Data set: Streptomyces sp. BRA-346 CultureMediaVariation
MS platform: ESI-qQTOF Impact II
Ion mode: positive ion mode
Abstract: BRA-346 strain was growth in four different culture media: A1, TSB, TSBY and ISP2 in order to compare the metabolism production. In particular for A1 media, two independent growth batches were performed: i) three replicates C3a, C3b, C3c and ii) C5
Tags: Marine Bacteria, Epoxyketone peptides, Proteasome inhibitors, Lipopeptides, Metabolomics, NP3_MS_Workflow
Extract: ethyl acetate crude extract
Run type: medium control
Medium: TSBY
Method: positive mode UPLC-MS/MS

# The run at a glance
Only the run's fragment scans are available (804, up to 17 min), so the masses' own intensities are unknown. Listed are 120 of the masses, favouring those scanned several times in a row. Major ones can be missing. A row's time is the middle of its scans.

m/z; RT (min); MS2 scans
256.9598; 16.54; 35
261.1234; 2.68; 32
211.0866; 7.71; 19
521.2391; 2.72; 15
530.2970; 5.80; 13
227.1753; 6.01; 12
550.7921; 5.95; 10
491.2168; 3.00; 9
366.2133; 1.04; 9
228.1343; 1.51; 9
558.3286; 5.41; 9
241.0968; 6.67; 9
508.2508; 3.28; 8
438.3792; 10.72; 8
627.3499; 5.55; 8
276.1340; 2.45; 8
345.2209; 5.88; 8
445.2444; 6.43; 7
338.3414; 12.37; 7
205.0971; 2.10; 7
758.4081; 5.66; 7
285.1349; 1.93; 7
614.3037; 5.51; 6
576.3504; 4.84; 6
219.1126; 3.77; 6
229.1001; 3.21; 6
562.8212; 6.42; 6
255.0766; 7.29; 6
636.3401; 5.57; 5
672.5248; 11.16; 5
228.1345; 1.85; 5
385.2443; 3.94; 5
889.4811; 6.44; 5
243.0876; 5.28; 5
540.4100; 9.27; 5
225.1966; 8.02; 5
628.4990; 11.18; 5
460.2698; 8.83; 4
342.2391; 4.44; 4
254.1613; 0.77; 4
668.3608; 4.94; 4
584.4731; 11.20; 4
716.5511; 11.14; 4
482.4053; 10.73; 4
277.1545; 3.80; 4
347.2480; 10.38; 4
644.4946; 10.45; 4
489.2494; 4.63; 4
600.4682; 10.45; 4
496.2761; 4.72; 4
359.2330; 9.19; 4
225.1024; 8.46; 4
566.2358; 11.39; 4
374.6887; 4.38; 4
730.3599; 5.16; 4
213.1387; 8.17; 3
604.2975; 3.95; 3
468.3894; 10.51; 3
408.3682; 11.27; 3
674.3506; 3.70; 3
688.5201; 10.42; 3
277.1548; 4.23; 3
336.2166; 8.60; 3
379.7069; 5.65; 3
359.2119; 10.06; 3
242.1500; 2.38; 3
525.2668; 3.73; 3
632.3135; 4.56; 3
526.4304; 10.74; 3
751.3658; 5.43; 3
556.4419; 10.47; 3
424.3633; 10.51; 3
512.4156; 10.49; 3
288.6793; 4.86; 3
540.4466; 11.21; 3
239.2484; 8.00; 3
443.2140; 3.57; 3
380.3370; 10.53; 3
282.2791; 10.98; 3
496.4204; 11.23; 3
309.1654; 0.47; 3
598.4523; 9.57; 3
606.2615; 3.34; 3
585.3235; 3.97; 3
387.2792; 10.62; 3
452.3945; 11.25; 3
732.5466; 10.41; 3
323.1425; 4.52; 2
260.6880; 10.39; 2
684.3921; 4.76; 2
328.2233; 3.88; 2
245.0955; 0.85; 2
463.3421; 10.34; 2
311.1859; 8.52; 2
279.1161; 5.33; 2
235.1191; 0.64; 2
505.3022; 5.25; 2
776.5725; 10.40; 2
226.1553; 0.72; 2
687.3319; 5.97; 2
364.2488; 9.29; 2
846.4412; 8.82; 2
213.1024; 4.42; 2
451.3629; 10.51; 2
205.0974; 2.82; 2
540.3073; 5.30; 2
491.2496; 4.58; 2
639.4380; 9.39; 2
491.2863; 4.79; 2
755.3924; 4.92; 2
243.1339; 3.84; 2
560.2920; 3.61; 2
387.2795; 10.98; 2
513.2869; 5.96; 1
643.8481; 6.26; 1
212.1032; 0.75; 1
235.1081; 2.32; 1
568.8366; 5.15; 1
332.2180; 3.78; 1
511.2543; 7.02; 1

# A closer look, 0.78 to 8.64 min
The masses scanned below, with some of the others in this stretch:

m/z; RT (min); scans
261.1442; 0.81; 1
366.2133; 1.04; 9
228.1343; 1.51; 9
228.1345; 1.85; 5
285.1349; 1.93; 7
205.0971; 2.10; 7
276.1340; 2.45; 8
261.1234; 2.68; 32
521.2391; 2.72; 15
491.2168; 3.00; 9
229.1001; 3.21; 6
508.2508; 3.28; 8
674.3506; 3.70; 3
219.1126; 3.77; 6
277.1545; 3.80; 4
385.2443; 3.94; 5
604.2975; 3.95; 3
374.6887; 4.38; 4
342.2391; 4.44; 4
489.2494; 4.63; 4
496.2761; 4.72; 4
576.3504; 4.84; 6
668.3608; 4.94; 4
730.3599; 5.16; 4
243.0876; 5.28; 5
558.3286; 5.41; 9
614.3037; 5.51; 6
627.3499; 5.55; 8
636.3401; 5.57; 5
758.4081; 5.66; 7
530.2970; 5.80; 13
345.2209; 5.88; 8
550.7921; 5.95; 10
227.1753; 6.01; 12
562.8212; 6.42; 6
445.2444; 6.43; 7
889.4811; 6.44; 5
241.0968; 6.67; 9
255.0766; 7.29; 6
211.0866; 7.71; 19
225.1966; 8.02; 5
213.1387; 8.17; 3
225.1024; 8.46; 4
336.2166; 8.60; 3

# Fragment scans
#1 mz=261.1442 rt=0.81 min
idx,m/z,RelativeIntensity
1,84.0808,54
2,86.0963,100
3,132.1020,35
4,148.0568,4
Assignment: Likely formula C11H20N2O5 ([M+H]+, ion C11H21N2O5+). Confidence 0.89. Likely class: Carboxylic acids and derivatives.
Structure candidates for C11H20N2O5 [M+H]+, most likely first:
gamma-Glutamylleucine, CC(C)CC(NC(=O)CCC(N)C(=O)O)C(=O)O: 11%
Leu-Glu, CC(C)CC(N)C(=O)NC(CCC(=O)O)C(=O)O: 5%
gamma-Glu-Ile, CCC(C)C(NC(=O)CCC(N)C(=O)O)C(=O)O: 3%
none of these: 81%
Fragment ions:
84.0808 C5H10N+
86.0963 C5H12N+
132.1020 C6H14NO2+

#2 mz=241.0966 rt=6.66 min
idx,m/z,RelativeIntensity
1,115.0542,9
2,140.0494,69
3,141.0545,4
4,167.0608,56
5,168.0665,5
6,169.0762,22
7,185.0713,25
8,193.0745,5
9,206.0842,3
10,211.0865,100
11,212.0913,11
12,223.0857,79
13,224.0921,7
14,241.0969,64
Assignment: Likely formula C14H12N2O2 ([M+H]+, ion C14H13N2O2+). Confidence 1.00.
Structure candidates for C14H12N2O2 [M+H]+, most likely first:
3-hydroxy-1-(9H-pyrido[3,4-b]indol-1-yl)propan-1-one, O=C(CCO)c1nccc2c1[nH]c1ccccc12 (in silico): 19%
none of these: 81%
Fragment ions:
115.0542 C9H7+
140.0494 C10H6N+
167.0608 C11H7N2+
169.0762 C11H9N2+
185.0713 C11H9N2O+
211.0865 C13H11N2O+
241.0969 C14H13N2O2+ precursor

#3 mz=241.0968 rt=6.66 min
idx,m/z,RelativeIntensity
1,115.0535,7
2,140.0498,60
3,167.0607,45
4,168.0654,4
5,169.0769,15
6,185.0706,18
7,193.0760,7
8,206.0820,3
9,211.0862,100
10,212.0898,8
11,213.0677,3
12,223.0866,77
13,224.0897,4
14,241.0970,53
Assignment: Likely formula C14H12N2O2 ([M+H]+, ion C14H13N2O2+). Confidence 1.00.
Structure candidates for C14H12N2O2 [M+H]+, most likely first:
3-hydroxy-1-(9H-pyrido[3,4-b]indol-1-yl)propan-1-one, O=C(CCO)c1nccc2c1[nH]c1ccccc12 (in silico): 19%
none of these: 81%
Fragment ions:
115.0535 C9H7+
140.0498 C10H6N+
167.0607 C11H7N2+
169.0769 C11H9N2+
185.0706 C11H9N2O+
193.0760 C13H9N2+
211.0862 C13H11N2O+
223.0866 C14H11N2O+
241.0970 C14H13N2O2+ precursor

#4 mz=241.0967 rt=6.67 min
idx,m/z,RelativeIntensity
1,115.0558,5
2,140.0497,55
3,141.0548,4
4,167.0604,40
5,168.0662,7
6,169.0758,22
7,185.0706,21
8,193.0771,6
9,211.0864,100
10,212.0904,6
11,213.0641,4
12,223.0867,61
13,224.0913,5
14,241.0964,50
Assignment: Likely formula C14H12N2O2 ([M+H]+, ion C14H13N2O2+). Confidence 1.00.
Structure candidates for C14H12N2O2 [M+H]+, most likely first:
3-hydroxy-1-(9H-pyrido[3,4-b]indol-1-yl)propan-1-one, O=C(CCO)c1nccc2c1[nH]c1ccccc12 (in silico): 19%
none of these: 81%
Fragment ions:
140.0497 C10H6N+
167.0604 C11H7N2+
169.0758 C11H9N2+
185.0706 C11H9N2O+
193.0771 C13H9N2+
211.0864 C13H11N2O+
223.0867 C14H11N2O+
241.0964 C14H13N2O2+ precursor

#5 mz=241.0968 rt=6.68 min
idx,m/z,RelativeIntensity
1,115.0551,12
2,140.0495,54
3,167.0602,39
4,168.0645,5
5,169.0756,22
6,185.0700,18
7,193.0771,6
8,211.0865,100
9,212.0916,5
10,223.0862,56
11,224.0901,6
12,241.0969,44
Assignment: Likely formula C14H12N2O2 ([M+H]+, ion C14H13N2O2+). Confidence 1.00.
Structure candidates for C14H12N2O2 [M+H]+, most likely first:
3-hydroxy-1-(9H-pyrido[3,4-b]indol-1-yl)propan-1-one, O=C(CCO)c1nccc2c1[nH]c1ccccc12 (in silico): 19%
none of these: 81%
Fragment ions:
115.0551 C9H7+
140.0495 C10H6N+
167.0602 C11H7N2+
169.0756 C11H9N2+
193.0771 C13H9N2+
211.0865 C13H11N2O+
223.0862 C14H11N2O+
241.0969 C14H13N2O2+ precursor

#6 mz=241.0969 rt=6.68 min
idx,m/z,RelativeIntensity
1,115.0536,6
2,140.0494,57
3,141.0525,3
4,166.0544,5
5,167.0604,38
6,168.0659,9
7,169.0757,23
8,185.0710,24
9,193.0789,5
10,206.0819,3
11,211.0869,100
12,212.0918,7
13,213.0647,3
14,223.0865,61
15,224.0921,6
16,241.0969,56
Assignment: Likely formula C14H12N2O2 ([M+H]+, ion C14H13N2O2+). Confidence 1.00.
Structure candidates for C14H12N2O2 [M+H]+, most likely first:
3-hydroxy-1-(9H-pyrido[3,4-b]indol-1-yl)propan-1-one, O=C(CCO)c1nccc2c1[nH]c1ccccc12 (in silico): 19%
none of these: 81%
Fragment ions:
115.0536 C9H7+
140.0494 C10H6N+
167.0604 C11H7N2+
169.0757 C11H9N2+
185.0710 C11H9N2O+
211.0869 C13H11N2O+
223.0865 C14H11N2O+
241.0969 C14H13N2O2+ precursor

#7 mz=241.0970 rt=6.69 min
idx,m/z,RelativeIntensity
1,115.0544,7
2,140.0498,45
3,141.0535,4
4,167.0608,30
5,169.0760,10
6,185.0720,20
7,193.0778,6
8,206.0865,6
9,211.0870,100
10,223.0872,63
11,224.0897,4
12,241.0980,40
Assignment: Likely formula C14H12N2O2 ([M+H]+, ion C14H13N2O2+). Confidence 1.00.
Structure candidates for C14H12N2O2 [M+H]+, most likely first:
3-hydroxy-1-(9H-pyrido[3,4-b]indol-1-yl)propan-1-one, O=C(CCO)c1nccc2c1[nH]c1ccccc12 (in silico): 19%
none of these: 81%
Fragment ions:
115.0544 C9H7+
140.0498 C10H6N+
167.0608 C11H7N2+
169.0760 C11H9N2+
185.0720 C11H9N2O+
211.0870 C13H11N2O+
223.0872 C14H11N2O+
241.0980 C14H13N2O2+ precursor

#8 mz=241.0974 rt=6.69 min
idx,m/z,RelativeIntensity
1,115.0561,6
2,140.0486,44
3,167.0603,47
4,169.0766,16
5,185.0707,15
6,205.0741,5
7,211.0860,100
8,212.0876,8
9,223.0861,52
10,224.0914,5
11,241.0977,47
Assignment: Likely formula C14H12N2O2 ([M+H]+, ion C14H13N2O2+). Confidence 1.00.
Structure candidates for C14H12N2O2 [M+H]+, most likely first:
3-hydroxy-1-(9H-pyrido[3,4-b]indol-1-yl)propan-1-one, O=C(CCO)c1nccc2c1[nH]c1ccccc12 (in silico): 19%
none of these: 81%
Fragment ions:
167.0603 C11H7N2+
169.0766 C11H9N2+
185.0707 C11H9N2O+
211.0860 C13H11N2O+
223.0861 C14H11N2O+
241.0977 C14H13N2O2+ precursor

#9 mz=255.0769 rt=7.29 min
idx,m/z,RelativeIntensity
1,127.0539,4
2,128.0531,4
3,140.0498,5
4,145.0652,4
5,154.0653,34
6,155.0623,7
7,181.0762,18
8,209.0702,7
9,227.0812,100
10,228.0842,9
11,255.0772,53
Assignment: Likely formula C14H10N2O3 ([M+H]+, ion C14H11N2O3+). Confidence 0.97.
Structure candidates for C14H10N2O3 [M+H]+, most likely first:
9H-Pyrido(3,4-b)indole-3-carboxylic acid, 1-acetyl-, CC(=O)c1nc(C(=O)O)cc2c1[nH]c1ccccc12: 15%
O=C(O)c1cc2c([nH]c3ccccc32)c(C=CO)n1 (in silico): 10%
none of these: 75%
Fragment ions:
140.0498 C10H6N+
154.0653 C11H8N+
181.0762 C12H9N2+
209.0702 C13H9N2O+
227.0812 C13H11N2O2+
255.0772 C14H11N2O3+ precursor

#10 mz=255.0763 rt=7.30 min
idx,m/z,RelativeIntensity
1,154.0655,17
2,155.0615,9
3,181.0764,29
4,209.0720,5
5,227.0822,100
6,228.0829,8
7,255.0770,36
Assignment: Ion formula C14H11N2O3+; adduct and structure open. Confidence 1.00.
Fragment ions:
154.0655 C11H8N+
155.0615 C10H7N2+
181.0764 C12H9N2+
209.0720 C13H9N2O+
227.0822 C13H11N2O2+
255.0770 C14H11N2O3+ precursor

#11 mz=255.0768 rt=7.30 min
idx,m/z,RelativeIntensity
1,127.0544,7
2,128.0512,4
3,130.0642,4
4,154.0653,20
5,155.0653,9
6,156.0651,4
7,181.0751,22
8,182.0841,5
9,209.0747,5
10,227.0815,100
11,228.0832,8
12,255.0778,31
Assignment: Likely formula C14H10N2O3 ([M+H]+, ion C14H11N2O3+). Confidence 0.97.
Structure candidates for C14H10N2O3 [M+H]+, most likely first:
9H-Pyrido(3,4-b)indole-3-carboxylic acid, 1-acetyl-, CC(=O)c1nc(C(=O)O)cc2c1[nH]c1ccccc12: 15%
O=C(O)c1cc2c([nH]c3ccccc32)c(C=CO)n1 (in silico): 10%
none of these: 75%
Fragment ions:
127.0544 C10H7+
154.0653 C11H8N+
227.0815 C13H11N2O2+
255.0778 C14H11N2O3+ precursor

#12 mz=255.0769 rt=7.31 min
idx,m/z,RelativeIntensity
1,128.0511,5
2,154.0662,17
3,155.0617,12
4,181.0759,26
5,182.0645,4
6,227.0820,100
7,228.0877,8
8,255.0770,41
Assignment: Likely formula C14H10N2O3 ([M+H]+, ion C14H11N2O3+). Confidence 0.98.
Structure candidates for C14H10N2O3 [M+H]+, most likely first:
O=C(O)c1cc2c([nH]c3ccccc32)c(C=CO)n1 (in silico): 6%
9H-Pyrido(3,4-b)indole-3-carboxylic acid, 1-acetyl-, CC(=O)c1nc(C(=O)O)cc2c1[nH]c1ccccc12: 6%
5-methyl-4-oxo-1H-1,10-phenanthroline-2-carboxylic acid, Cc1cc2cccnc2c2[nH]c(C(=O)O)cc(=O)c12: 3%
none of these: 85%
Fragment ions:
154.0662 C11H8N+
181.0759 C12H9N2+
227.0820 C13H11N2O2+
255.0770 C14H11N2O3+ precursor

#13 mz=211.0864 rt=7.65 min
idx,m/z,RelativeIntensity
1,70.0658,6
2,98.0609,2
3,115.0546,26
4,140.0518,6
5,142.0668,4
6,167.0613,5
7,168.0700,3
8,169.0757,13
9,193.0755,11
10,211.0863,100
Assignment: Likely formula C13H10N2O ([M+H]+, ion C13H11N2O+). Confidence 0.97.
Structure candidates for C13H10N2O [M+H]+, most likely first:
1-acetyl beta carboline, CC(=O)c1nccc2c1[nH]c1ccccc12: 18%
1-(1H-perimidin-2-yl)ethanone, CC(=O)C1=Nc2cccc3cccc(c23)N1: 4%
none of these: 78%
Fragment ions:
115.0546 C9H7+
167.0613 C11H7N2+
169.0757 C11H9N2+
193.0755 C13H9N2+
211.0863 C13H11N2O+ precursor

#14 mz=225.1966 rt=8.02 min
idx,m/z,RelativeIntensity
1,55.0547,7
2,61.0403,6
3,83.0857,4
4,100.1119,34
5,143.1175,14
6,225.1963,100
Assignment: Best structure, with high confidence: Dicyclohexylurea, O=C(NC1CCCCC1)NC1CCCCC1 (C13H24N2O, [M+H]+). Confidence 0.99.
Structure candidates for C13H24N2O [M+H]+, most likely first:
Dicyclohexylurea, O=C(NC1CCCCC1)NC1CCCCC1: 99%
none of these: 1%
Fragment ions:
55.0547 C4H7+
83.0857 C6H11+ (*C1CCCCC1)
100.1119 C6H14N+ (*NC1CCCCC1)
143.1175 C7H15N2O+ (*NC(=O)NC1CCCCC1)
225.1963 C13H25N2O+ precursor

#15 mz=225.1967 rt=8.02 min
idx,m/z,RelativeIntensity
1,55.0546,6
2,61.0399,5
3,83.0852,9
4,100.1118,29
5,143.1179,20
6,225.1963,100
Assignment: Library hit: Dicyclohexylurea; C13H24N2O; [M+H]+; O=C(NC1CCCCC1)NC1CCCCC1.
Fragment ions:
55.0546 C4H7+
83.0852 C6H11+ (*C1CCCCC1)
100.1118 C6H14N+ (*NC1CCCCC1)
143.1179 C7H15N2O+ (*NC(=O)NC1CCCCC1)
225.1963 C13H25N2O+ precursor

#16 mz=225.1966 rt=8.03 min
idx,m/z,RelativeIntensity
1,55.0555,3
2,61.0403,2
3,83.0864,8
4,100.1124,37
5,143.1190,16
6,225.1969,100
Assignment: Best structure, with high confidence: Dicyclohexylurea, O=C(NC1CCCCC1)NC1CCCCC1 (C13H24N2O, [M+H]+). Confidence 0.99.
Structure candidates for C13H24N2O [M+H]+, most likely first:
Dicyclohexylurea, O=C(NC1CCCCC1)NC1CCCCC1: 99%
none of these: 1%
Fragment ions:
83.0864 C6H11+ (*C1CCCCC1)
100.1124 C6H14N+ (*NC1CCCCC1)
143.1190 C7H15N2O+ (*NC(=O)NC1CCCCC1)
225.1969 C13H25N2O+ precursor

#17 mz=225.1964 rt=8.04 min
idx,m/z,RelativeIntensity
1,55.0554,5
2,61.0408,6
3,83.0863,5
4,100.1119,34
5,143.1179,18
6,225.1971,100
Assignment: Best structure, with high confidence: Dicyclohexylurea, O=C(NC1CCCCC1)NC1CCCCC1 (C13H24N2O, [M+H]+). Confidence 0.99. Likely class: Organic carbonic acids and derivatives.
Structure candidates for C13H24N2O [M+H]+, most likely first:
Dicyclohexylurea, O=C(NC1CCCCC1)NC1CCCCC1: 99%
none of these: 1%
Fragment ions:
83.0863 C6H11+ (*C1CCCCC1)
100.1119 C6H14N+ (*NC1CCCCC1)
143.1179 C7H15N2O+ (*NC(=O)NC1CCCCC1)
225.1971 C13H25N2O+ precursor

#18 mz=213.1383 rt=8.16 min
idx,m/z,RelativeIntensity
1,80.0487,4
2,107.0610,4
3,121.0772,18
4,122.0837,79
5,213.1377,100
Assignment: Likely formula C14H16N2 ([M+H]+, ion C14H17N2+). Confidence 0.99.
Structure candidates for C14H16N2 [M+H]+, most likely first:
3,5-dimethyl-2-(2-phenylethyl)pyrazine, Cc1cnc(CCc2ccccc2)c(C)n1: 9%
2,5-dimethyl-3-(2-phenylethyl)pyrazine, Cc1cnc(C)c(CCc2ccccc2)n1 (in silico): 3%
none of these: 88%
Fragment ions:
80.0487 C5H6N+
107.0610 C6H7N2+
122.0837 C7H10N2+•
213.1377 C14H17N2+ precursor

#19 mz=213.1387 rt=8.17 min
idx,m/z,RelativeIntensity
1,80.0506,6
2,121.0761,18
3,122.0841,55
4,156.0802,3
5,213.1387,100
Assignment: Likely formula C14H16N2 ([M+H]+, ion C14H17N2+). Confidence 0.93.
Fragment ions:
121.0761 C7H9N2+
122.0841 C7H10N2+•
156.0802 C11H10N+
213.1387 C14H17N2+ precursor

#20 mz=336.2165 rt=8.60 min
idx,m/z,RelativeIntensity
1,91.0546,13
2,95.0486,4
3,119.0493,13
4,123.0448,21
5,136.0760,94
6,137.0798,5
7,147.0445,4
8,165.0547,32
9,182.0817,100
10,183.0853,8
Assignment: Neutral formula C19H29NO4 ([M+H]+); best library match C10:0 N-Acyl Tyrosine, SMILES CCCCCCCCCC(=O)NC(Cc1ccc(O)cc1)C(=O)O. No standard was run, so an isomer is possible.
Fragment ions:
91.0546 C7H7+ benzyl/tropylium
95.0486 C6H7O+ (*c1ccc(O)cc1)
119.0493 C8H7O+
123.0448 C7H7O2+
136.0760 C8H10NO+ tyrosine immonium
147.0445 C9H7O2+
165.0547 C9H9O3+ (*C(Cc1ccc(O)cc1)C(=O)O)
182.0817 C9H12NO3+ (*NC(Cc1ccc(O)cc1)C(=O)O)

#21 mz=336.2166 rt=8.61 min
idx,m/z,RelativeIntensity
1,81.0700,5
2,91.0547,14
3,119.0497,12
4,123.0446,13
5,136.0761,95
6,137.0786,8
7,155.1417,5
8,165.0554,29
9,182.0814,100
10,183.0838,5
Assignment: Putatively C10:0 N-Acyl Tyrosine (C19H29NO4, [M+H]+): CCCCCCCCCC(=O)NC(Cc1ccc(O)cc1)C(=O)O Stereochemistry is not determined.
Fragment ions:
81.0700 C6H9+
91.0547 C7H7+ benzyl/tropylium
119.0497 C8H7O+
123.0446 C7H7O2+
136.0761 C8H10NO+ tyrosine immonium
165.0554 C9H9O3+ (*C(Cc1ccc(O)cc1)C(=O)O)
182.0814 C9H12NO3+ (*NC(Cc1ccc(O)cc1)C(=O)O)

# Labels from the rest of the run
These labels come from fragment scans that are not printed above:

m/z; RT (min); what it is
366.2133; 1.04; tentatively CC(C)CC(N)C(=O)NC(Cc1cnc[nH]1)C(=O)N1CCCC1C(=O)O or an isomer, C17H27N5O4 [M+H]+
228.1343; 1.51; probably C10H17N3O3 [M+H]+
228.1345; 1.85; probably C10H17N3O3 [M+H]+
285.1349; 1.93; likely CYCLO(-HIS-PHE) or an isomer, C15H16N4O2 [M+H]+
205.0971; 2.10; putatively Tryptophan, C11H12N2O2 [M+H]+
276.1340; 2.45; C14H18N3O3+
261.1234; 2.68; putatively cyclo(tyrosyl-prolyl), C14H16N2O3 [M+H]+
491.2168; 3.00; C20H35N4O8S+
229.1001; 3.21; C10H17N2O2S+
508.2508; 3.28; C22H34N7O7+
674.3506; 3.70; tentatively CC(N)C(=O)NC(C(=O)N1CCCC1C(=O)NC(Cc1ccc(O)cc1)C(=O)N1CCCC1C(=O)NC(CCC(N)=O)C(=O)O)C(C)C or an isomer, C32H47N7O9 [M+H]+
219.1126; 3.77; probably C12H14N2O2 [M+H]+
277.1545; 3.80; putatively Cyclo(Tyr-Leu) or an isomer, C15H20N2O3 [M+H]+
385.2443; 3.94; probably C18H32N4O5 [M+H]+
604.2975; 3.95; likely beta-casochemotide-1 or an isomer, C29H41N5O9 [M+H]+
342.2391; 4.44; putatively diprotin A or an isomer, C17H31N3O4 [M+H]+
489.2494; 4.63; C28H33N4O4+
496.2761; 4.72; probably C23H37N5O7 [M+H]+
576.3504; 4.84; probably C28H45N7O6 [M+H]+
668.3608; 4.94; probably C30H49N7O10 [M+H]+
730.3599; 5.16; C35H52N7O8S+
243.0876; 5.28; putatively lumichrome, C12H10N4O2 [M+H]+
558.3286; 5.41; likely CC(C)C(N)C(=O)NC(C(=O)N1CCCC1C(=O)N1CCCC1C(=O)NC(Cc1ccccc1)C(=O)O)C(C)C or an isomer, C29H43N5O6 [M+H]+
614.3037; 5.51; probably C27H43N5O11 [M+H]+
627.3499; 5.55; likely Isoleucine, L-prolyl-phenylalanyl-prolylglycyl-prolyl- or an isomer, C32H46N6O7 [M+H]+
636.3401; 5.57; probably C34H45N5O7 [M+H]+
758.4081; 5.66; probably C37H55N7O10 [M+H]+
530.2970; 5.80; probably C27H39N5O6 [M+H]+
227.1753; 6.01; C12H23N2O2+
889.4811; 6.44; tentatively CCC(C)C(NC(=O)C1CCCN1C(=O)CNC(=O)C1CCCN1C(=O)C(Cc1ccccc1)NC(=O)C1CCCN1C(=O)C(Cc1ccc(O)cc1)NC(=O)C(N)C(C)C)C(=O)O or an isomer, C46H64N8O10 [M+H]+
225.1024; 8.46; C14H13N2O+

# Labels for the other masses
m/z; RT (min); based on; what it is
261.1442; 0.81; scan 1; probably C11H20N2O5 [M+H]+
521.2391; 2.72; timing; probably [2M+H]+ of the molecule that gives 261.1234 (putatively cyclo(tyrosyl-prolyl))
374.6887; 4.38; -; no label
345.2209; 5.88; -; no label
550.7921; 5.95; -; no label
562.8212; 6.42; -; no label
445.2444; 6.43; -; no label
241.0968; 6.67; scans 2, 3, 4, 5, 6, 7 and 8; probably C14H12N2O2 [M+H]+
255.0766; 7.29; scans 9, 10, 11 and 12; probably C14H10N2O3 [M+H]+
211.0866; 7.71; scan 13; probably C13H10N2O [M+H]+
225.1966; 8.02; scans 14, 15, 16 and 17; Dicyclohexylurea, C13H24N2O [M+H]+, usually a lab contaminant
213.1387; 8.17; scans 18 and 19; probably C14H16N2 [M+H]+
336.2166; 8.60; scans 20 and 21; putatively C10:0 N-Acyl Tyrosine, C19H29NO4 [M+H]+

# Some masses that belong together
- At 2.68 min, 2 masses probably come from one molecule, putatively cyclo(tyrosyl-prolyl) (C14H16N2O3): 261.1234 [M+H]+ and 521.2391 [2M+H]+.